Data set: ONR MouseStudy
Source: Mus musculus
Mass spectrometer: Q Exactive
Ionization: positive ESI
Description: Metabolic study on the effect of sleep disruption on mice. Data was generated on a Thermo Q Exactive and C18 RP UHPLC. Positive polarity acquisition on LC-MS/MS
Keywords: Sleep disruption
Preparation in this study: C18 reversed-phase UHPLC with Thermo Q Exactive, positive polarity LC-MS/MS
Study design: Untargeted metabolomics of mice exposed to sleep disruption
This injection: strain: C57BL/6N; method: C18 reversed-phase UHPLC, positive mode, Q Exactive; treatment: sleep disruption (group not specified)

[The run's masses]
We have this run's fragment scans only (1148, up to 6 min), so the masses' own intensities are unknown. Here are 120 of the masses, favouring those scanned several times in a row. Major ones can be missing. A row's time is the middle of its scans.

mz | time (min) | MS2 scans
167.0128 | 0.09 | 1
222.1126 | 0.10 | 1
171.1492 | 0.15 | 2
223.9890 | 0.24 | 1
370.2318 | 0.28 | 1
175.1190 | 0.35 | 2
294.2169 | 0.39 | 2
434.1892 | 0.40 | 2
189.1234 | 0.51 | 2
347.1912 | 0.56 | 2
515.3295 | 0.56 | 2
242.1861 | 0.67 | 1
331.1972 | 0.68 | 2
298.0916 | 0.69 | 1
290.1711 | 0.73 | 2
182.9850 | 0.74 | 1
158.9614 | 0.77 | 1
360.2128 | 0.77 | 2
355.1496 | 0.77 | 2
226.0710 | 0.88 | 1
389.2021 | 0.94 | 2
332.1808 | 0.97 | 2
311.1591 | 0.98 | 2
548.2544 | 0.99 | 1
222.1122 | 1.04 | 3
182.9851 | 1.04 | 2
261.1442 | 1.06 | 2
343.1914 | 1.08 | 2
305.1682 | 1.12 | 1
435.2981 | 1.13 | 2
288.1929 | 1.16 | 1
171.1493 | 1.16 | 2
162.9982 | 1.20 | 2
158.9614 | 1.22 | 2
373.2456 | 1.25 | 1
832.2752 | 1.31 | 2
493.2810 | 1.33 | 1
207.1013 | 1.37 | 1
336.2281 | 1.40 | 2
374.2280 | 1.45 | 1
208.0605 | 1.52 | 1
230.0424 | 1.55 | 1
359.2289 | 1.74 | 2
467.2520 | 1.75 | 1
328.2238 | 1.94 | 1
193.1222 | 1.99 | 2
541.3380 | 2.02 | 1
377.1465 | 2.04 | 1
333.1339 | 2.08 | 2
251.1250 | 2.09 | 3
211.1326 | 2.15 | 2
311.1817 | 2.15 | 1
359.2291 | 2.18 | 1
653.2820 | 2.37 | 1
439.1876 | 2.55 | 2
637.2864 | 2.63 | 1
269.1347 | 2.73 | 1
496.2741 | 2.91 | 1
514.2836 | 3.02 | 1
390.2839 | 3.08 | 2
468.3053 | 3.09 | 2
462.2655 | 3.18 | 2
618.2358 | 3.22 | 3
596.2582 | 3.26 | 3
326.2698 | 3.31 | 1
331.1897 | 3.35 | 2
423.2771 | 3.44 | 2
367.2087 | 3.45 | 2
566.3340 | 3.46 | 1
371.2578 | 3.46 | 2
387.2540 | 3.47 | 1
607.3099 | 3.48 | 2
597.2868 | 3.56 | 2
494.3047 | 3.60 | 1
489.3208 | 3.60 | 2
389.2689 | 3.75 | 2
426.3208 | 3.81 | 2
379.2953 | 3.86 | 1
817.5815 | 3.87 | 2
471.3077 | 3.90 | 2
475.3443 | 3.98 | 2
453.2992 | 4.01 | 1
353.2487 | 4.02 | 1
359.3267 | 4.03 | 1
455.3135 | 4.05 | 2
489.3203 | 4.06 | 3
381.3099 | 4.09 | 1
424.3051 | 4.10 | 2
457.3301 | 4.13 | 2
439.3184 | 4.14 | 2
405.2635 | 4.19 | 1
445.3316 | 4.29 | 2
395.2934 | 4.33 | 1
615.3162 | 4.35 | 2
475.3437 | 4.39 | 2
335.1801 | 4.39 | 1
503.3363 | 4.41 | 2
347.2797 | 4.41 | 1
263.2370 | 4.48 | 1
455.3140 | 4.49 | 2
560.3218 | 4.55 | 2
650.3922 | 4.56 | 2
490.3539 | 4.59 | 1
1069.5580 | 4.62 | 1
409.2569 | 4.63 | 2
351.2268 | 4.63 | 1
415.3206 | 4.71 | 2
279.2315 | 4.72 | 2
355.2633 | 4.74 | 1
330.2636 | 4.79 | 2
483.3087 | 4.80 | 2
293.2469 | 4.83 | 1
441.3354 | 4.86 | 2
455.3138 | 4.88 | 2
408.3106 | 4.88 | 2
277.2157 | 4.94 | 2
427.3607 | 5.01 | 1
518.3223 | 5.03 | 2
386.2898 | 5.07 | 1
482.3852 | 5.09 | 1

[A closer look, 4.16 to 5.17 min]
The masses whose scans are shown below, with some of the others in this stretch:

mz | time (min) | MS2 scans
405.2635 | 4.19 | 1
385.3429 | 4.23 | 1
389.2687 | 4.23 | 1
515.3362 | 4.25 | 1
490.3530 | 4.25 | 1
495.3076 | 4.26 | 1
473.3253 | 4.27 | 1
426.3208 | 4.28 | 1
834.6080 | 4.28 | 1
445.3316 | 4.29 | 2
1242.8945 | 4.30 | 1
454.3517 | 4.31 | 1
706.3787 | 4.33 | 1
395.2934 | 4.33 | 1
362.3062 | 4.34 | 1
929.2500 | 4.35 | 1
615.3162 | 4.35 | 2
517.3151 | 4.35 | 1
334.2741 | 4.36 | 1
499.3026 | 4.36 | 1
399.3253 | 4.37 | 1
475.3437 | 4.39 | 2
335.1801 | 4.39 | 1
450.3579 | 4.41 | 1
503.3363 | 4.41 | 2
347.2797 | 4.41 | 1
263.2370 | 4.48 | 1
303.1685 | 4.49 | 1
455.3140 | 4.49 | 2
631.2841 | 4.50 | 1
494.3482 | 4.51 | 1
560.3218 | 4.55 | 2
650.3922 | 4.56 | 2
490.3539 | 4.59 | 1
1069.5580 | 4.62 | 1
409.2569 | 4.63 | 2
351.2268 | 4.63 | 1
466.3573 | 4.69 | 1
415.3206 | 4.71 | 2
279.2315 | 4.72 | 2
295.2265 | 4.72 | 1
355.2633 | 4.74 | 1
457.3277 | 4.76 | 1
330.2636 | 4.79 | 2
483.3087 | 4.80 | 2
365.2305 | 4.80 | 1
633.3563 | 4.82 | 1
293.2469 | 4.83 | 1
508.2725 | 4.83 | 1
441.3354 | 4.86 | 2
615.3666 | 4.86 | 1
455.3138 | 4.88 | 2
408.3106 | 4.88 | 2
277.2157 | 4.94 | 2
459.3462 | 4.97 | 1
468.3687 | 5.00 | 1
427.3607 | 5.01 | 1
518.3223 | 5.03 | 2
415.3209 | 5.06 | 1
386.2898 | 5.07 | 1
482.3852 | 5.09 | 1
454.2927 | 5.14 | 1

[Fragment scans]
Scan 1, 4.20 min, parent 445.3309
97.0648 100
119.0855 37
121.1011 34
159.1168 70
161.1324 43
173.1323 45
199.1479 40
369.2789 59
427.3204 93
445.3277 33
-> C28H45O4+; most likely C28H44O4 as [M+H]+. No structure assigned.
Assigned peaks: 445.3277 = C28H45O4+ (precursor); 427.3204 = C28H43O3+; 369.2789 = C25H37O2+; 199.1479 = C15H19+; 173.1323 = C13H17+; 161.1324 = C12H17+; 159.1168 = C12H15+; 121.1011 = C9H13+; 119.0855 = C9H11+; 97.0648 = C6H9O+

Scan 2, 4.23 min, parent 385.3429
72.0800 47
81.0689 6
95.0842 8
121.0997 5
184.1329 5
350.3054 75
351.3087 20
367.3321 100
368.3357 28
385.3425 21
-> C22H45N2O3+; most likely C22H44N2O3 as [M+H]+. No structure assigned.
Assigned peaks: 385.3425 = C22H45N2O3+ (precursor); 367.3321 = C22H43N2O2+; 350.3054 = C22H40NO2+; 184.1329 = C10H18NO2+; 81.0689 = C6H9+; 72.0800 = C4H10N+

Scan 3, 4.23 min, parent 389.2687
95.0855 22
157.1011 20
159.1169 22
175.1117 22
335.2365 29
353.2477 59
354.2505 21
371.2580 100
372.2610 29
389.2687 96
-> Composition C24H37O4+; not identified further. Likely class: Steroids and steroid derivatives.
Assigned peaks: 389.2687 = C24H37O4+ (precursor); 371.2580 = C24H35O3+; 353.2477 = C24H33O2+; 335.2365 = C24H31O+; 175.1117 = C12H15O+; 159.1169 = C12H15+; 157.1011 = C12H13+; 95.0855 = C7H11+

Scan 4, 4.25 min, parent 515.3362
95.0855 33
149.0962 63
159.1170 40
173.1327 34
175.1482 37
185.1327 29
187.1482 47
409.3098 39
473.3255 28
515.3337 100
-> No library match. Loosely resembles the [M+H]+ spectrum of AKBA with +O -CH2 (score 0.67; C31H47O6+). Candidate ion formulas, none certain: C31H47O6+ 0.52. Top candidate: [M+H]+ of C31H46O6. Assuming C31H47O6+: assigned ions: 473.3255 C29H45O5+, 409.3098 C28H41O2+, 187.1482 C14H19+, 185.1327 C14H17+, 175.1482 C13H19+, 173.1327 C13H17+, 159.1170 C12H15+, 149.0962 C10H13O+, 95.0855 C7H11+. Mass differences fit C2H2O to 473.3255.

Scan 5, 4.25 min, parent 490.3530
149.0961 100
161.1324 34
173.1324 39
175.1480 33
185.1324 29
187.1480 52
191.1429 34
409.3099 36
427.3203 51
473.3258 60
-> Composition C29H48NO5+; not identified further.
Assigned peaks: 473.3258 = C29H45O5+; 427.3203 = C28H43O3+; 409.3099 = C28H41O2+; 191.1429 = C13H19O+; 187.1480 = C14H19+; 185.1324 = C14H17+; 175.1480 = C13H19+; 173.1324 = C13H17+; 161.1324 = C12H17+; 149.0961 = C10H13O+

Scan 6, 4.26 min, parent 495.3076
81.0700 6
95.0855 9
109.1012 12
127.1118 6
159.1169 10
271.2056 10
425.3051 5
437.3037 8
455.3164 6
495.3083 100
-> Ion formula probably C29H44NaO5+.
Assigned peaks: 495.3083 = C29H44NaO5+ (precursor); 271.2056 = C19H27O+; 159.1169 = C12H15+; 127.1118 = C8H15O+; 109.1012 = C8H13+; 95.0855 = C7H11+; 81.0700 = C6H9+

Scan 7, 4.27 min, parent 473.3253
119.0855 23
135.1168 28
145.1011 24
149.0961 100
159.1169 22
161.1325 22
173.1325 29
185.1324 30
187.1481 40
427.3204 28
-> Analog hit: a known compound | C=C(C)C1CCC2(C(=O)O)CCC3(C)C(CCC4C5(C)CCC(=O)C(C)(C)C5C(O)CC43C)C12 | [M+H]+ | delta +1.9793 | +O -CH2. That gives C29H44O5 ([M+H]+). Treat the relationship as a lead only.
Assigned peaks: 187.1481 = C14H19+; 185.1324 = C14H17+; 173.1325 = C13H17+; 161.1325 = C12H17+; 159.1169 = C12H15+; 149.0961 = C10H13O+; 145.1011 = C11H13+; 135.1168 = C10H15+; 119.0855 = C9H11+

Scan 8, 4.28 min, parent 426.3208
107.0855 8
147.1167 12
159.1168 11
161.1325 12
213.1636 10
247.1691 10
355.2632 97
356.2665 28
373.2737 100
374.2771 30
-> cholic acid, C24H40O5, [M+NH4]+, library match (level 2). SMILES C1(C(C)CCC(=O)O)CCC2C3C(O)CC4CC(O)CCC4(C)C3CC(O)C12C.
Assigned peaks: 373.2737 = C24H37O3+; 355.2632 = C24H35O2+; 213.1636 = C16H21+; 161.1325 = C12H17+; 159.1168 = C12H15+; 147.1167 = C11H15+; 107.0855 = C8H11+

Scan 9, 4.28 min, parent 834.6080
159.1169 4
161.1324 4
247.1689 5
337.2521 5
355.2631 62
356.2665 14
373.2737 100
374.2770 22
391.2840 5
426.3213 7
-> Appears at about the same time as scan 8, and together they fit one molecule, C24H40O5, as [M+NH4]+ there and [2M+NH4]+ here. The ion is then C48H84NO10+.
Assigned peaks: 426.3213 = C24H44NO5+; 391.2840 = C24H39O4+; 373.2737 = C24H37O3+; 355.2631 = C24H35O2+; 337.2521 = C24H33O+; 247.1689 = C16H23O2+; 159.1169 = C12H15+

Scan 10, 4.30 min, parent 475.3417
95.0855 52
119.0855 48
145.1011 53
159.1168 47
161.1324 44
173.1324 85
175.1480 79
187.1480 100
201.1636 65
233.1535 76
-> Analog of ilexgeninA (CC1CCC2(C(=O)O)CCC3(C)C(=CCC4C5(C)CCC(O)C(C)(C(=O)O)C5CCC43C)C2C1(C)O); mass difference -27.9949, -CO. That gives C29H46O5 ([M+H]+). The link is tentative.
Assigned peaks: 201.1636 = C15H21+; 187.1480 = C14H19+; 175.1480 = C13H19+; 173.1324 = C13H17+; 161.1324 = C12H17+; 159.1168 = C12H15+; 145.1011 = C11H13+; 119.0855 = C9H11+; 95.0855 = C7H11+

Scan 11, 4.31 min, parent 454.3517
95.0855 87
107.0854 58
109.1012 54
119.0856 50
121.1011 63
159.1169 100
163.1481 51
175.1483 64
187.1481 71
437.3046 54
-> Ion formula probably C26H48NO5+.
Candidates for C26H44O5 [M+NH4]+, with the chance of each: 9% CCC1C(O)C2C3CCC(C(C)CCC(=O)O)C3(C)CC(O)C2C2(C)CCC(O)CC12; 7% CCOC(=O)CCC(C)C1CCC2C3C(O)C(O)C4CC(O)CCC4(C)C3CCC12C; 84% none of these
Assigned peaks: 187.1481 = C14H19+; 175.1483 = C13H19+; 163.1481 = C12H19+; 159.1169 = C12H15+; 121.1011 = C9H13+; 119.0856 = C9H11+; 109.1012 = C8H13+; 107.0854 = C8H11+; 95.0855 = C7H11+

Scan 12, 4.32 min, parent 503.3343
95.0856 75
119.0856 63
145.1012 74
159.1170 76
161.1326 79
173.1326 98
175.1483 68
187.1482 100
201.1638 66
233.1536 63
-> Composition C30H47O6+; not identified further.
Assigned peaks: 233.1536 = C15H21O2+; 201.1638 = C15H21+; 187.1482 = C14H19+; 175.1483 = C13H19+; 173.1326 = C13H17+; 161.1326 = C12H17+; 159.1170 = C12H15+; 145.1012 = C11H13+; 119.0856 = C9H11+; 95.0856 = C7H11+

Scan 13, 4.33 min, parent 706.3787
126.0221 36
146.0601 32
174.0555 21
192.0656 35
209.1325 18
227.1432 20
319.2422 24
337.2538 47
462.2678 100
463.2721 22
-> Ion formula probably C36H56N3O9S+.
Assigned peaks: 227.1432 = C16H19O+; 192.0656 = C10H10NO3+; 174.0555 = C10H8NO2+; 146.0601 = C9H8NO+; 126.0221 = C2H8NO3S+

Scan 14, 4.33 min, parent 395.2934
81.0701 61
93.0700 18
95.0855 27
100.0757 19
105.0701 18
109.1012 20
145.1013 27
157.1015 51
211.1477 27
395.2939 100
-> Composition C27H39O2+; not identified further.
Assigned peaks: 395.2939 = C27H39O2+ (precursor); 211.1477 = C16H19+; 157.1015 = C12H13+; 145.1013 = C11H13+; 109.1012 = C8H13+; 105.0701 = C8H9+; 95.0855 = C7H11+; 93.0700 = C7H9+; 81.0701 = C6H9+

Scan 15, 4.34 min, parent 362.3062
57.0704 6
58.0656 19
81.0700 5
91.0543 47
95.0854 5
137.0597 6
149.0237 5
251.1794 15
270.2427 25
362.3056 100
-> Likely C[N+](C)(CCCCCCCCCCCCCC(=O)O)Cc1ccccc1 or a close isomer (C23H40NO2, [M]+).
Assigned peaks: 362.3056 = C23H40NO2+ (precursor); 270.2427 = C16H32NO2+; 137.0597 = C8H9O2+; 95.0854 = C7H11+; 91.0543 = C7H7+; 81.0700 = C6H9+; 58.0656 = C3H8N+; 57.0704 = C4H9+

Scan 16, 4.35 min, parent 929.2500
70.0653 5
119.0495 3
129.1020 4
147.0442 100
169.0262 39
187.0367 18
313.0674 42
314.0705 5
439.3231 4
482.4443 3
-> Ion formula probably C42H50KO21+. Another ion of the same compound would help confirm this.
Assigned peaks: 313.0674 = C12H18KO7+; 187.0367 = C6H12KO4+; 169.0262 = C6H10KO3+; 147.0442 = C9H7O2+

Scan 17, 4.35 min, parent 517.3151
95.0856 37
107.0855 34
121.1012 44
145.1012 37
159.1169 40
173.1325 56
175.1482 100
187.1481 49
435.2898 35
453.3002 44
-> Level 3: related to the [M+H]+ ion of ilexgeninA, CC1CCC2(C(=O)O)CCC3(C)C(=CCC4C5(C)CCC(O)C(C)(C(=O)O)C5CCC43C)C2C1(C)O, with +O -H2 (+13.9793 Da). Likely C30H44O7, observed as [M+H]+. Likely change: CH2 oxidized to a carbonyl. Treat the relationship as a lead only.
Assigned peaks: 453.3002 = C29H41O4+; 435.2898 = C29H39O3+; 187.1481 = C14H19+; 175.1482 = C13H19+; 173.1325 = C13H17+; 159.1169 = C12H15+; 145.1012 = C11H13+; 121.1012 = C9H13+; 107.0855 = C8H11+; 95.0856 = C7H11+

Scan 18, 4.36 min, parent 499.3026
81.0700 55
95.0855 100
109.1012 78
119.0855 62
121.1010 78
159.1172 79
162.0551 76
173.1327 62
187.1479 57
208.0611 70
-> Composition C30H43O6+; not identified further.
Assigned peaks: 187.1479 = C14H19+; 173.1327 = C13H17+; 159.1172 = C12H15+; 121.1010 = C9H13+; 119.0855 = C9H11+; 109.1012 = C8H13+; 95.0855 = C7H11+; 81.0700 = C6H9+

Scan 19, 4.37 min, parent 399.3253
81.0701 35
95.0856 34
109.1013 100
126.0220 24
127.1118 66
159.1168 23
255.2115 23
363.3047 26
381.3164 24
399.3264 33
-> Composition C27H43O2+; not identified further. Likely class: Steroids and steroid derivatives.
Assigned peaks: 399.3264 = C27H43O2+ (precursor); 381.3164 = C27H41O+; 363.3047 = C27H39+; 255.2115 = C19H27+; 159.1168 = C12H15+; 127.1118 = C8H15O+; 109.1013 = C8H13+; 95.0856 = C7H11+; 81.0701 = C6H9+

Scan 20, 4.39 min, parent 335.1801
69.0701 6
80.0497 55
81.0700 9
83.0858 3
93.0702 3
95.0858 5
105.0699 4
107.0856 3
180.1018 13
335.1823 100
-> Ion formula probably C17H28NaO5+. This scan alone may not settle the call.

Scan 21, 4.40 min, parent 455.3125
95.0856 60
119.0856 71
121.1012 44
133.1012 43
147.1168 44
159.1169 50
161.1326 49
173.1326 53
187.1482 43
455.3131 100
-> Composition C29H43O4+; not identified further.
Assigned peaks: 455.3131 = C29H43O4+ (precursor); 187.1482 = C14H19+; 173.1326 = C13H17+; 161.1326 = C12H17+; 159.1169 = C12H15+; 147.1168 = C11H15+; 121.1012 = C9H13+; 119.0856 = C9H11+; 95.0856 = C7H11+

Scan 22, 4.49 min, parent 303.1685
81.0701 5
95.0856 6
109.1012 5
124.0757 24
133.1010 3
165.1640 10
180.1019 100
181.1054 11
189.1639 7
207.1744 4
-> Ion formula probably C17H23N2O3+.
Assigned peaks: 207.1744 = C14H23O+; 189.1639 = C14H21+; 180.1019 = C10H14NO2+; 124.0757 = C7H10NO+; 109.1012 = C8H13+; 95.0856 = C7H11+; 81.0701 = C6H9+

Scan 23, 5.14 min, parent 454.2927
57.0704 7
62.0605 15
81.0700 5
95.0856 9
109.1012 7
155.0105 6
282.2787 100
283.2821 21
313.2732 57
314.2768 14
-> LPE 16:0, C21H44NO7P, [M+H]+; lysophosphatidylethanolamine by its class-specific fragments.
Assigned peaks: 313.2732 = C19H37O3+; 282.2787 = C18H36NO+; 155.0105 = C3H8O5P+; 109.1012 = C8H13+; 95.0856 = C7H11+; 81.0700 = C6H9+; 62.0605 = C2H8NO+; 57.0704 = C4H9+

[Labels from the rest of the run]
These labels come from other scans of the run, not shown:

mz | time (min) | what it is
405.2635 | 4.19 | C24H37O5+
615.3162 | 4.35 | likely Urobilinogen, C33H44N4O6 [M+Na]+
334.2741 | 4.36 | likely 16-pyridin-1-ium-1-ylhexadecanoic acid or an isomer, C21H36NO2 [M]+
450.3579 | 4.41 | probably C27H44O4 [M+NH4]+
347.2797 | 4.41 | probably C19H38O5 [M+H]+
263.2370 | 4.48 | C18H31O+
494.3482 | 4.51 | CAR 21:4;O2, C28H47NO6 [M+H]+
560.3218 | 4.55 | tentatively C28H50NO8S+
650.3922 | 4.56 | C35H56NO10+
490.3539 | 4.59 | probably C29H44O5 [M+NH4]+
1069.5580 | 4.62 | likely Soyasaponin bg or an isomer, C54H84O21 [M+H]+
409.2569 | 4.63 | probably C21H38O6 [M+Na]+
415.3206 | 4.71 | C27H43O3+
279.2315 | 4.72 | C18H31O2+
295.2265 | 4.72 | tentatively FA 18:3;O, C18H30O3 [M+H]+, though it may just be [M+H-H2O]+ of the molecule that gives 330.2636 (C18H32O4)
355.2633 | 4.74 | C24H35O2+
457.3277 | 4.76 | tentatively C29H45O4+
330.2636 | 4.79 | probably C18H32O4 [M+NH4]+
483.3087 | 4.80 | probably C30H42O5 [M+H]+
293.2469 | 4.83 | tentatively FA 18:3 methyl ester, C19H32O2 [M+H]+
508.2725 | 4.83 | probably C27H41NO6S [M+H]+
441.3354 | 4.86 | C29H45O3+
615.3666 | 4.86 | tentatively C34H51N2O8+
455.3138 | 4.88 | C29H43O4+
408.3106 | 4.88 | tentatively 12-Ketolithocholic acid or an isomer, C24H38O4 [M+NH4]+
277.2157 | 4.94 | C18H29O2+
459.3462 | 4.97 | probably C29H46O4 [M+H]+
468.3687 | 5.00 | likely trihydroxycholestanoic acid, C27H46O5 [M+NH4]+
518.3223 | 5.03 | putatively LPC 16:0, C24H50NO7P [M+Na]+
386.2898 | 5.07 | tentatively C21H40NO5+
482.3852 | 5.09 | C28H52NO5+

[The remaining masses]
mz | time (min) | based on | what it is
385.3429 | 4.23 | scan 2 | probably C22H44N2O3 [M+H]+
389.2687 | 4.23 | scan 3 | C24H37O4+
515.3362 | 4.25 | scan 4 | unlabelled
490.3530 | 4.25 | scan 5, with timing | probably [M+NH4]+ of the molecule that gives 473.3253 (C29H44O5)
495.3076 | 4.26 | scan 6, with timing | probably [M+Na]+ of the molecule that gives 473.3253 (C29H44O5)
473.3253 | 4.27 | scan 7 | probably C29H44O5 [M+H]+
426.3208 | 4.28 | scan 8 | putatively cholic acid, C24H40O5 [M+NH4]+
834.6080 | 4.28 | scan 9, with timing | probably [2M+NH4]+ of the molecule that gives 426.3208 (putatively cholic acid)
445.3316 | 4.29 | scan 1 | probably C28H44O4 [M+H]+
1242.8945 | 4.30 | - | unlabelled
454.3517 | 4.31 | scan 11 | tentatively C26H48NO5+
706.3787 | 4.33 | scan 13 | tentatively C36H56N3O9S+
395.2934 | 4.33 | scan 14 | C27H39O2+
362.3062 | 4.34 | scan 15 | likely C[N+](C)(CCCCCCCCCCCCCC(=O)O)Cc1ccccc1 or an isomer, C23H40NO2 [M]+
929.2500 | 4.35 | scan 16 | tentatively C42H50KO21+
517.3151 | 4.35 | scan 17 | probably C30H44O7 [M+H]+
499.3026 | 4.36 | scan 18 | C30H43O6+
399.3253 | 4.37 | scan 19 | C27H43O2+
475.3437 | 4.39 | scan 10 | probably C29H46O5 [M+H]+
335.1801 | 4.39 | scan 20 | tentatively C17H28NaO5+
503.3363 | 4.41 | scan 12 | C30H47O6+
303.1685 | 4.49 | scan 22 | tentatively C17H23N2O3+
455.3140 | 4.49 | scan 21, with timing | C29H43O4+, though it may just be [M+Na]+ of the molecule that gives 450.3579 (C27H44O4)
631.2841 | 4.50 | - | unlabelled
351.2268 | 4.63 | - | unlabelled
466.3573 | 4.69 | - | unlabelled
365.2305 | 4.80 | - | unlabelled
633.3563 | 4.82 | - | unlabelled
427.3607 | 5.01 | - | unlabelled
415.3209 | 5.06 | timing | probably [M+H-2H2O]+ of the molecule that gives 468.3687 (likely trihydroxycholestanoic acid)
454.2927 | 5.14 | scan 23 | LPE 16:0, C21H44NO7P [M+H]+

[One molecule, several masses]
- At 4.27 min, 3 masses probably come from one molecule, C29H44O5: 473.3253 [M+H]+, 495.3076 [M+Na]+ and 490.3530 [M+NH4]+.
- At 4.28 min, 2 masses probably come from one molecule, putatively cholic acid (C24H40O5): 426.3208 [M+NH4]+ and 834.6080 [2M+NH4]+.
- At 5.00 min, 2 masses probably come from one molecule, likely trihydroxycholestanoic acid (C27H46O5): 468.3687 [M+NH4]+ and 415.3209 [M+H-2H2O]+.